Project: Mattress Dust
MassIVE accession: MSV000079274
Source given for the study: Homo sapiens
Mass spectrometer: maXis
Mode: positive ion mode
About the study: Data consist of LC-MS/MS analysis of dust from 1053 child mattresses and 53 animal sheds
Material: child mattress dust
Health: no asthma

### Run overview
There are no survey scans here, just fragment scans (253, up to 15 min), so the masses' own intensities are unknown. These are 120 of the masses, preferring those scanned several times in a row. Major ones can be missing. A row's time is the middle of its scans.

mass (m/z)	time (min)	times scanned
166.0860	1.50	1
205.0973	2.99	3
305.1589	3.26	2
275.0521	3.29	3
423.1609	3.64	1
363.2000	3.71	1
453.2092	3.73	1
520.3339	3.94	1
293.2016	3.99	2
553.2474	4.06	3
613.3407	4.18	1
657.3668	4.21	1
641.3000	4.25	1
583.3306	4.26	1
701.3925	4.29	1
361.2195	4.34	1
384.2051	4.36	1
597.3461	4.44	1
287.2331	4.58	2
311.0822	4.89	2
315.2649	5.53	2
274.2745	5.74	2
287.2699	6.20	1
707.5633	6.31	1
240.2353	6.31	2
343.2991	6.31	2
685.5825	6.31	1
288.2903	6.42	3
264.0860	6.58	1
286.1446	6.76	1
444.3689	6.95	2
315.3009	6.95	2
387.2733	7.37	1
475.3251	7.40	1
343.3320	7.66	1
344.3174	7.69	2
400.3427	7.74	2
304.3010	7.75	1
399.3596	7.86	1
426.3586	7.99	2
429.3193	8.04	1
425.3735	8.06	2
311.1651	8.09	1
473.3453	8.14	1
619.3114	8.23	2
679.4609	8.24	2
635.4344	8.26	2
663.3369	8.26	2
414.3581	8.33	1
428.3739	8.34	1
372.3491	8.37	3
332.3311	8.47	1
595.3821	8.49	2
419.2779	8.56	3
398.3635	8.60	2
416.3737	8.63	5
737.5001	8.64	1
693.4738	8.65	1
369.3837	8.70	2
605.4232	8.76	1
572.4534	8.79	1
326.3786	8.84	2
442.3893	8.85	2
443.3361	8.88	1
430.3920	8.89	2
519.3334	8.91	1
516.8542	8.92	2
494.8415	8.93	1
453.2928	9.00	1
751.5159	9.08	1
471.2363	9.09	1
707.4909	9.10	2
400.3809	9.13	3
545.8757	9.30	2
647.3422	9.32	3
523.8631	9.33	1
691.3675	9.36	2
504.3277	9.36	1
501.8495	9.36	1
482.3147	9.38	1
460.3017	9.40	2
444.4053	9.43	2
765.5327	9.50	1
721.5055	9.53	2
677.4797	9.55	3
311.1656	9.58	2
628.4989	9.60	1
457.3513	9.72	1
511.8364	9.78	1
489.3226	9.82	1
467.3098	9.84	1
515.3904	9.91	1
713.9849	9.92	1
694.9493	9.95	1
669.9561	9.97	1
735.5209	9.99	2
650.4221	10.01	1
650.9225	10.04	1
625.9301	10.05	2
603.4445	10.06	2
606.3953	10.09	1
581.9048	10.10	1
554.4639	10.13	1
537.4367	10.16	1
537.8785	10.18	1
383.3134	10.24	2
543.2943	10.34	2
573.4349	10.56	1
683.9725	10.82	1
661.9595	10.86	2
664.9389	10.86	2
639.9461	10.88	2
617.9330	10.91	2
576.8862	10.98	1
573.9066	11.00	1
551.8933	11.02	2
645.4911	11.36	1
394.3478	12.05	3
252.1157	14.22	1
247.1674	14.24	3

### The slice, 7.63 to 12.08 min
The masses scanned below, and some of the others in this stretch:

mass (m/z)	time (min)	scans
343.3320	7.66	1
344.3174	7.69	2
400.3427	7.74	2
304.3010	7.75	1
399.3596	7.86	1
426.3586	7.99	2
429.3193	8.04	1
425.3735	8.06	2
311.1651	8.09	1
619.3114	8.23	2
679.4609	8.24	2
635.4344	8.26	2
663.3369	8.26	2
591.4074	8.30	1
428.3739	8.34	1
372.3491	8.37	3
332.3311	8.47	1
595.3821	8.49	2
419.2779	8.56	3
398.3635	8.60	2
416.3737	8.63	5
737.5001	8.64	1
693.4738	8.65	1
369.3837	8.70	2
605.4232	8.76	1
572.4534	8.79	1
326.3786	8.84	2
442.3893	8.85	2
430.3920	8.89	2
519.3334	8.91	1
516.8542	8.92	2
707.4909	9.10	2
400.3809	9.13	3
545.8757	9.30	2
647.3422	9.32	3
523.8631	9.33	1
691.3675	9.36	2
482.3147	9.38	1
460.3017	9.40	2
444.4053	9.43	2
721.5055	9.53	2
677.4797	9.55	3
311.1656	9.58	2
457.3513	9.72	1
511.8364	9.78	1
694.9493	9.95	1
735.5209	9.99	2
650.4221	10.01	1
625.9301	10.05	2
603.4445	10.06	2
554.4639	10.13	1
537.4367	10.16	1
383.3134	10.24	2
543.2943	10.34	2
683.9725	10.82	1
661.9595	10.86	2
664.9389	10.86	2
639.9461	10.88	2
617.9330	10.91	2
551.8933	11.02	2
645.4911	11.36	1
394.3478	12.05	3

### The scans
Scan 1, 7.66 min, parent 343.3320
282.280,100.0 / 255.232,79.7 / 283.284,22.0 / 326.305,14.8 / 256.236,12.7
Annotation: C20H43N2O2+; most likely C20H42N2O2 as [M+H]+. No structure assigned. Confidence 0.96.
Fragment ions:
255.232 C16H31O2+ (loss of C4H12N2)
282.280 C18H36NO+ (loss of C2H7NO)
326.305 C20H40NO2+ (loss of NH3)

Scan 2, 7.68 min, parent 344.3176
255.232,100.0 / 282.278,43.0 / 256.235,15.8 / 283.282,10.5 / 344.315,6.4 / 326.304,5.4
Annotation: Tentative composition C20H42NO3+. Confidence 0.74.
Fragment ions:
255.232 C16H31O2+ (loss of C4H11NO)
282.278 C18H36NO+ (loss of C2H6O2)
326.304 C20H40NO2+ (loss of H2O)
344.315 C20H42NO3+ precursor

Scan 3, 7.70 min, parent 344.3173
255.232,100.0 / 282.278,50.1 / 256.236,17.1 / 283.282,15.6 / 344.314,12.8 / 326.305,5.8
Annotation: Tentative composition C20H42NO3+. Confidence 0.74.
Fragment ions:
255.232 C16H31O2+ (loss of C4H11NO)
282.278 C18H36NO+ (loss of C2H6O2)
326.305 C20H40NO2+ (loss of H2O)
344.314 C20H42NO3+ precursor

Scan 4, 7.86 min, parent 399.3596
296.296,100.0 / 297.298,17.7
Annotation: Likely pendecamaine, CCCCCCCCCCCCCCCC(=O)NCCC[N+](C)(C)CC(=O)[O-] or a close isomer (C23H46N2O3, [M+H]+). Confidence 0.80. Class: Carboxylic acids and derivatives.
Fragment ions:
296.296 C19H38NO+

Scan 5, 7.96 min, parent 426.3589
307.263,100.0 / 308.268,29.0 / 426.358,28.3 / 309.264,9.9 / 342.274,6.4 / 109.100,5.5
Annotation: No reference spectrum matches. Tentative formulas, best first: C25H48NO4+ 0.64. Assuming C25H48NO4+: fragment formulas: 307.263 C20H35O2+, 109.100 C8H13+.

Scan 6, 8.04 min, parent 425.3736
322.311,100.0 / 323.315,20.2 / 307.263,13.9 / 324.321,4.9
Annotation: Tentatively CCCCCCCCC=CCCCCCCCC(=O)NCCC[N+](C)(C)CC(=O)[O-] or a related isomer (C25H48N2O3, [M+H]+). Confidence 0.69.
Fragment ions:
307.263 C20H35O2+
322.311 C21H40NO+

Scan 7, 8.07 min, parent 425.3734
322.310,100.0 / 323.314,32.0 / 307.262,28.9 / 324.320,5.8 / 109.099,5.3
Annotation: Likely CCCCCCCCC=CCCCCCCCC(=O)NCCC[N+](C)(C)CC(=O)[O-] or a close isomer (C25H48N2O3, [M+H]+). Confidence 0.71. Class: Carboxylic acids and derivatives.
Fragment ions:
109.099 C8H13+
307.262 C20H35O2+
322.310 C21H40NO+

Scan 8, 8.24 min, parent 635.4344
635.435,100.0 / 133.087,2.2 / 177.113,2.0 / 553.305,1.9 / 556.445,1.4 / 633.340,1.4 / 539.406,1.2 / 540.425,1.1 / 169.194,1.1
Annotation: Composition C31H64NaO11+; not identified further. This ion alone may not settle the call.

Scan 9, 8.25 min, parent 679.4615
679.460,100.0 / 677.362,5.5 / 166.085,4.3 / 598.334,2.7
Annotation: Composition C33H68NaO12+; not identified further. This ion alone may not settle the call.

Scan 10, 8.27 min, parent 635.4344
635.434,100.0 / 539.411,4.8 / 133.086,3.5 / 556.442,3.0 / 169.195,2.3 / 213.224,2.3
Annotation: C31H64NaO11+; most likely C31H64O11 as [M+Na]+. No structure assigned. Confidence 0.81. Class: Organooxygen compounds. This ion alone may not settle the call.
Fragment ions:
133.086 C6H13O3+
169.195 C12H25+
539.411 C28H59O9+ (loss of C3H5NaO2)
635.434 C31H64NaO11+ precursor

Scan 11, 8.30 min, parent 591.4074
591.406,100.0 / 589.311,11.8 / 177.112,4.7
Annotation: Tentative composition C31H59O10+. This ion alone may not settle the call.

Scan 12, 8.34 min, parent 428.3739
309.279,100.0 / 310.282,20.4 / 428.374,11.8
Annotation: Tentatively CCCCCCCCC=CCCCCCCCC(=O)OCC[N+](C)(CCO)CCO or a related isomer (C25H50NO4, [M]+). Confidence 0.59.
Fragment ions:
309.279 C20H37O2+
428.374 C25H50NO4+ precursor

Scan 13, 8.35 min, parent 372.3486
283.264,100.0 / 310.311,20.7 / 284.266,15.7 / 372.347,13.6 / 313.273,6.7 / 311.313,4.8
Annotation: C22H46NO3+; most likely C22H45NO3 as [M+H]+. No structure assigned. Confidence 0.82.
Structure candidates for C22H46NO3 [M]+, most likely first:
2-hexadecanoyloxyethyl-(2-hydroxyethyl)-dimethylazanium, CCCCCCCCCCCCCCCC(=O)OCC[N+](C)(C)CCO (0.11)
not listed (0.89)
Fragment ions:
283.264 C18H35O2+ (loss of C4H11NO)
310.311 C20H40NO+ (loss of C2H6O2)
313.273 C19H37O3+ (loss of C3H9N)
372.347 C22H46NO3+ precursor

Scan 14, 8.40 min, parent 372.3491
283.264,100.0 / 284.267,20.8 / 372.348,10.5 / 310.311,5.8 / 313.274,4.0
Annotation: Tentatively 2-hexadecanoyloxyethyl-(2-hydroxyethyl)-dimethylazanium, CCCCCCCCCCCCCCCC(=O)OCC[N+](C)(C)CCO or a related isomer (C22H46NO3, [M]+). Confidence 0.63. Class: Organonitrogen compounds.
Fragment ions:
283.264 C18H35O2+ (loss of C4H11NO)
310.311 C20H40NO+ (loss of C2H6O2)
313.274 C19H37O3+ (loss of C3H9N)
372.348 C22H46NO3+ precursor

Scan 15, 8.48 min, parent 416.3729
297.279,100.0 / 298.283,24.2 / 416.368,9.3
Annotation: Tentative composition C24H50NO4+. Confidence 0.75.
Structure candidates for C24H50NO4 [M]+, most likely first:
CCCCCCCCCCCCCCCCC(=O)OCC[N+](C)(CCO)CCO (in silico) (0.11)
not listed (0.89)
Fragment ions:
297.279 C19H37O2+

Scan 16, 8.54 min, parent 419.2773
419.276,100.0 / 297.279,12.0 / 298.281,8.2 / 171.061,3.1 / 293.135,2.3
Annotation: Tentative composition C23H40NaO5+. This ion alone may not settle the call. Confidence 0.75.
Fragment ions:
171.061 C6H12NaO4+
293.135 C14H22NaO5+
297.279 C19H37O2+
419.276 C23H40NaO5+ precursor

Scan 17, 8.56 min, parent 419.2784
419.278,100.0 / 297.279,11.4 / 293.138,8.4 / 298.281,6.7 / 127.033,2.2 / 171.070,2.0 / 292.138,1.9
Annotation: Tentative composition C23H40NaO5+. This ion alone may not settle the call. Confidence 0.76.
Fragment ions:
293.138 C14H22NaO5+
297.279 C19H37O2+
419.278 C23H40NaO5+ precursor

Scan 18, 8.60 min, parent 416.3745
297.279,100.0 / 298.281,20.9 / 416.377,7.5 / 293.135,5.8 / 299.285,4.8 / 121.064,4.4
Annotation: Tentative composition C24H50NO4+. Confidence 0.75.
Structure candidates for C24H50NO4 [M]+, most likely first:
CCCCCCCCCCCCCCCCC(=O)OCC[N+](C)(CCO)CCO (in silico) (0.11)
not listed (0.89)
Fragment ions:
121.064 C8H9O+
297.279 C19H37O2+
416.377 C24H50NO4+ precursor

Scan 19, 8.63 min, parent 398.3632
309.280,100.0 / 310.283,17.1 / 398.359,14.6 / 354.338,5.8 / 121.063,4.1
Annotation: Tentatively CCCCCCCCC=CCCCCCCCC(=O)OCC[N+](C)(C)CCO or a related isomer (C24H48NO3, [M]+). Confidence 0.58. Class: Fatty Acyls.
Fragment ions:
309.280 C20H37O2+ (loss of C4H11NO)
354.338 C22H44NO2+ (loss of C2H4O)
398.359 C24H48NO3+ precursor

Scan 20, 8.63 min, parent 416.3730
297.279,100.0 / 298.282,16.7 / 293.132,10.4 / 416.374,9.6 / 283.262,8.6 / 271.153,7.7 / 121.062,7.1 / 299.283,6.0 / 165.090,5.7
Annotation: Tentative composition C24H50NO4+. Confidence 0.75.
Structure candidates for C24H50NO4 [M]+, most likely first:
CCCCCCCCCCCCCCCCC(=O)OCC[N+](C)(CCO)CCO (in silico) (0.11)
not listed (0.89)
Fragment ions:
165.090 C10H13O2+
283.262 C18H35O2+
297.279 C19H37O2+
416.374 C24H50NO4+ precursor

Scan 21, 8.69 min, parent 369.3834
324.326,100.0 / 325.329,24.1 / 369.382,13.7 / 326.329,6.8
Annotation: Likely Stearamidopropyl dimethylamine, CCCCCCCCCCCCCCCCCC(=O)NCCCN(C)C or a close isomer (C23H48N2O, [M+H]+). Confidence 0.80. Class: Fatty Acyls.
Fragment ions:
324.326 C21H42NO+ (loss of C2H7N)
369.382 C23H49N2O+ precursor

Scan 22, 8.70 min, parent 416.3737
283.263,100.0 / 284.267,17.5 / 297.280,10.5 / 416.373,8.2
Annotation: Tentative composition C24H50NO4+. Confidence 0.71.
Fragment ions:
283.263 C18H35O2+
297.280 C19H37O2+
416.373 C24H50NO4+ precursor

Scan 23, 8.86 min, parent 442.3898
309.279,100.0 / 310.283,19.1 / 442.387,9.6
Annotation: Tentative composition C26H52NO4+. A better scan would help confirm this. Confidence 0.87.
Fragment ions:
309.279 C20H37O2+
442.387 C26H52NO4+ precursor

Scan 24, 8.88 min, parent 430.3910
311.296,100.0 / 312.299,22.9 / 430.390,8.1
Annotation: Tentatively bis(2-hydroxyethyl)-methyl-(2-octadecanoyloxyethyl)azanium, CCCCCCCCCCCCCCCCCC(=O)OCC[N+](C)(CCO)CCO or a related isomer (C25H52NO4, [M]+). Confidence 0.62.
Fragment ions:
311.296 C20H39O2+
430.390 C25H52NO4+ precursor

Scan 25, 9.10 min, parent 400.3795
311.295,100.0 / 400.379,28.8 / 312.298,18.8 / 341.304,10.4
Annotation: Tentatively 2-hydroxyethyl-dimethyl-(2-octadecanoyloxyethyl)azanium, CCCCCCCCCCCCCCCCCC(=O)OCC[N+](C)(C)CCO or a related isomer (C24H50NO3, [M]+). Confidence 0.59.
Fragment ions:
311.295 C20H39O2+ (loss of C4H11NO)
341.304 C21H41O3+ (loss of C3H9N)
400.379 C24H50NO3+ precursor

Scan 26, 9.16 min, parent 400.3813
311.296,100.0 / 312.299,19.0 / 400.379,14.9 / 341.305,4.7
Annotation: Tentatively 2-hydroxyethyl-dimethyl-(2-octadecanoyloxyethyl)azanium, CCCCCCCCCCCCCCCCCC(=O)OCC[N+](C)(C)CCO or a related isomer (C24H50NO3, [M]+). Confidence 0.59.
Fragment ions:
311.296 C20H39O2+ (loss of C4H11NO)
341.305 C21H41O3+ (loss of C3H9N)
400.379 C24H50NO3+ precursor

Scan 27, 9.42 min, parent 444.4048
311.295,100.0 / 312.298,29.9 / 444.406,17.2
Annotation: Tentative composition C26H54NO4+. Confidence 0.68.
Structure candidates for C26H54NO4 [M]+, most likely first:
CCCCCCCCCCCCCCCCCC(=O)OCC[N+](C)(C)CCOCCO (in silico) (0.11)
not listed (0.89)
Fragment ions:
311.295 C20H39O2+
444.406 C26H54NO4+ precursor

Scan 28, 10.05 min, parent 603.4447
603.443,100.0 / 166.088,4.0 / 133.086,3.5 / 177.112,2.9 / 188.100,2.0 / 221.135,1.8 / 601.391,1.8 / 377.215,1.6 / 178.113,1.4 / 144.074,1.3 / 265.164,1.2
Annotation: Tentative composition C31H64NaO9+. A better scan would help confirm this.

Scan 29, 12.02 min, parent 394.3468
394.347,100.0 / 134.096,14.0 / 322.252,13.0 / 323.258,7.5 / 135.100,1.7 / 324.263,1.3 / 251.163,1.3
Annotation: [M+H]+ of C28H43N, probably DODPA, CC(C)(C)CC(C)(C)c1ccc(Nc2ccc(C(C)(C)CC(C)(C)C)cc2)cc1. Confidence 0.70. Class: Benzene and substituted derivatives.
Structure candidates for C28H43N [M+H]+, most likely first:
DODPA, CC(C)(C)CC(C)(C)c1ccc(Nc2ccc(C(C)(C)CC(C)(C)C)cc2)cc1 (0.70)
CCCCCC(C)(C)c1ccc(Nc2ccc(C(C)(C)CCCCC)cc2)cc1 (0.12)
CCC(C)(C)C(C)(C)c1ccc(Nc2ccc(C(C)(C)C(C)(C)CC)cc2)cc1 (0.04)
not listed (0.14)
Fragment ions:
134.096 C9H12N+
322.252 C23H32N+ (*C(C)(C)c1ccc(Nc2ccc(C(C)(C)CC(C)(C)C)cc2)cc1)
394.347 C28H44N+ precursor

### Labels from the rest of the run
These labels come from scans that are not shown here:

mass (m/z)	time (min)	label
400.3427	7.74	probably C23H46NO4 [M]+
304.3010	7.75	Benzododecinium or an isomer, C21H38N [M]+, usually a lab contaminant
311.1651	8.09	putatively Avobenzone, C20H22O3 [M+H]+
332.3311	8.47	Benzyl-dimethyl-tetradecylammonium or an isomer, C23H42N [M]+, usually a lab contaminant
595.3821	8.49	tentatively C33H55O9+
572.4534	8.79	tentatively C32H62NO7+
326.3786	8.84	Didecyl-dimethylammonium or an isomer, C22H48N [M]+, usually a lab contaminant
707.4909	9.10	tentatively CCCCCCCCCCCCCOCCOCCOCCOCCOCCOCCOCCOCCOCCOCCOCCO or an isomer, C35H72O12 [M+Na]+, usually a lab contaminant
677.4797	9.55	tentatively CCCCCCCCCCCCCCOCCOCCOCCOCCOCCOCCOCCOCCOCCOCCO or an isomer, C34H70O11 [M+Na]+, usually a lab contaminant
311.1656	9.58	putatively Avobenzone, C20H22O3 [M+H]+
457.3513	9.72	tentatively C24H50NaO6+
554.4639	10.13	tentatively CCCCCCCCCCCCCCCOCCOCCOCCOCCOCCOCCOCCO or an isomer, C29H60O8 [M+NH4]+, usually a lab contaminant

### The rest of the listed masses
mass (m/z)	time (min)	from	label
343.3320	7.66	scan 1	probably C20H42N2O2 [M+H]+
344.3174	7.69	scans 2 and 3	tentatively C20H42NO3+
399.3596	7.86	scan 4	likely pendecamaine or an isomer, C23H46N2O3 [M+H]+, usually a lab contaminant
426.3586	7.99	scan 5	unknown
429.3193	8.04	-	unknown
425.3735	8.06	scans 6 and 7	likely CCCCCCCCC=CCCCCCCCC(=O)NCCC[N+](C)(C)CC(=O)[O-] or an isomer, C25H48N2O3 [M+H]+, usually a lab contaminant
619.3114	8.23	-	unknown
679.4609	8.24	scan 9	probably C33H68NaO12+
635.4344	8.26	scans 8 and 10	probably C31H64O11 [M+Na]+
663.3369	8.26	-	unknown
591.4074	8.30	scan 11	tentatively C31H59O10+
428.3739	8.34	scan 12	tentatively CCCCCCCCC=CCCCCCCCC(=O)OCC[N+](C)(CCO)CCO or an isomer, C25H50NO4 [M]+, usually a lab contaminant
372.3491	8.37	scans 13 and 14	tentatively 2-hexadecanoyloxyethyl-(2-hydroxyethyl)-dimethylazanium or an isomer, C22H46NO3 [M]+
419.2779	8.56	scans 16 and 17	tentatively C23H40NaO5+
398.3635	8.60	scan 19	tentatively CCCCCCCCC=CCCCCCCCC(=O)OCC[N+](C)(C)CCO or an isomer, C24H48NO3 [M]+, usually a lab contaminant
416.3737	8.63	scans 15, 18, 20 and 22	tentatively C24H50NO4+
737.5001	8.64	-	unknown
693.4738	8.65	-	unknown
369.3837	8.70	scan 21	likely Stearamidopropyl dimethylamine or an isomer, C23H48N2O [M+H]+, usually a lab contaminant
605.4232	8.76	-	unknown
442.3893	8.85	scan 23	tentatively C26H52NO4+
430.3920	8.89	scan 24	tentatively bis(2-hydroxyethyl)-methyl-(2-octadecanoyloxyethyl)azanium or an isomer, C25H52NO4 [M]+, usually a lab contaminant
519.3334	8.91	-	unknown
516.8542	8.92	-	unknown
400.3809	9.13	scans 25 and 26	tentatively 2-hydroxyethyl-dimethyl-(2-octadecanoyloxyethyl)azanium or an isomer, C24H50NO3 [M]+, usually a lab contaminant
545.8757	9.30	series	likely an ethoxylated polymer, in a series 44.026 Da apart in neutral mass
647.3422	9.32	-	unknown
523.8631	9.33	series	likely an ethoxylated polymer, in a series 44.026 Da apart in neutral mass
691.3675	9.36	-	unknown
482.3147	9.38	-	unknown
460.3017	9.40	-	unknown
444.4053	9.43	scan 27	tentatively C26H54NO4+
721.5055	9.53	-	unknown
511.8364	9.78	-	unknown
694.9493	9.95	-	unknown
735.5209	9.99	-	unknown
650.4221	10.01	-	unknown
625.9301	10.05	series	likely an ethoxylated polymer, in a series 44.026 Da apart in neutral mass
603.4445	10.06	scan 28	tentatively C31H64NaO9+
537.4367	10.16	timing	probably [M+H]+ of the molecule that gives 554.4639 (tentatively CCCCCCCCCCCCCCCOCCOCCOCCOCCOCCOCCOCCO or an isomer), usually a lab contaminant
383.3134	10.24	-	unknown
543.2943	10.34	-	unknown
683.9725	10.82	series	likely an ethoxylated polymer, in a series 44.026 Da apart in neutral mass
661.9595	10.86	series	likely an ethoxylated polymer, in a series 44.026 Da apart in neutral mass
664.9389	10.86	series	likely an ethoxylated polymer, in a series 44.026 Da apart in neutral mass
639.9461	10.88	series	likely an ethoxylated polymer, in a series 44.026 Da apart in neutral mass
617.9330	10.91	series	likely an ethoxylated polymer, in a series 44.026 Da apart in neutral mass
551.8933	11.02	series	likely an ethoxylated polymer, in a series 44.026 Da apart in neutral mass
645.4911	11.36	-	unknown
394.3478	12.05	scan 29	likely DODPA, C28H43N [M+H]+, usually a lab contaminant

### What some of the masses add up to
- At 10.13 min, 2 masses probably come from one molecule, tentatively CCCCCCCCCCCCCCCOCCOCCOCCOCCOCCOCCOCCO or an isomer (C29H60O8), usually a lab contaminant: 554.4639 [M+NH4]+ and 537.4367 [M+H]+.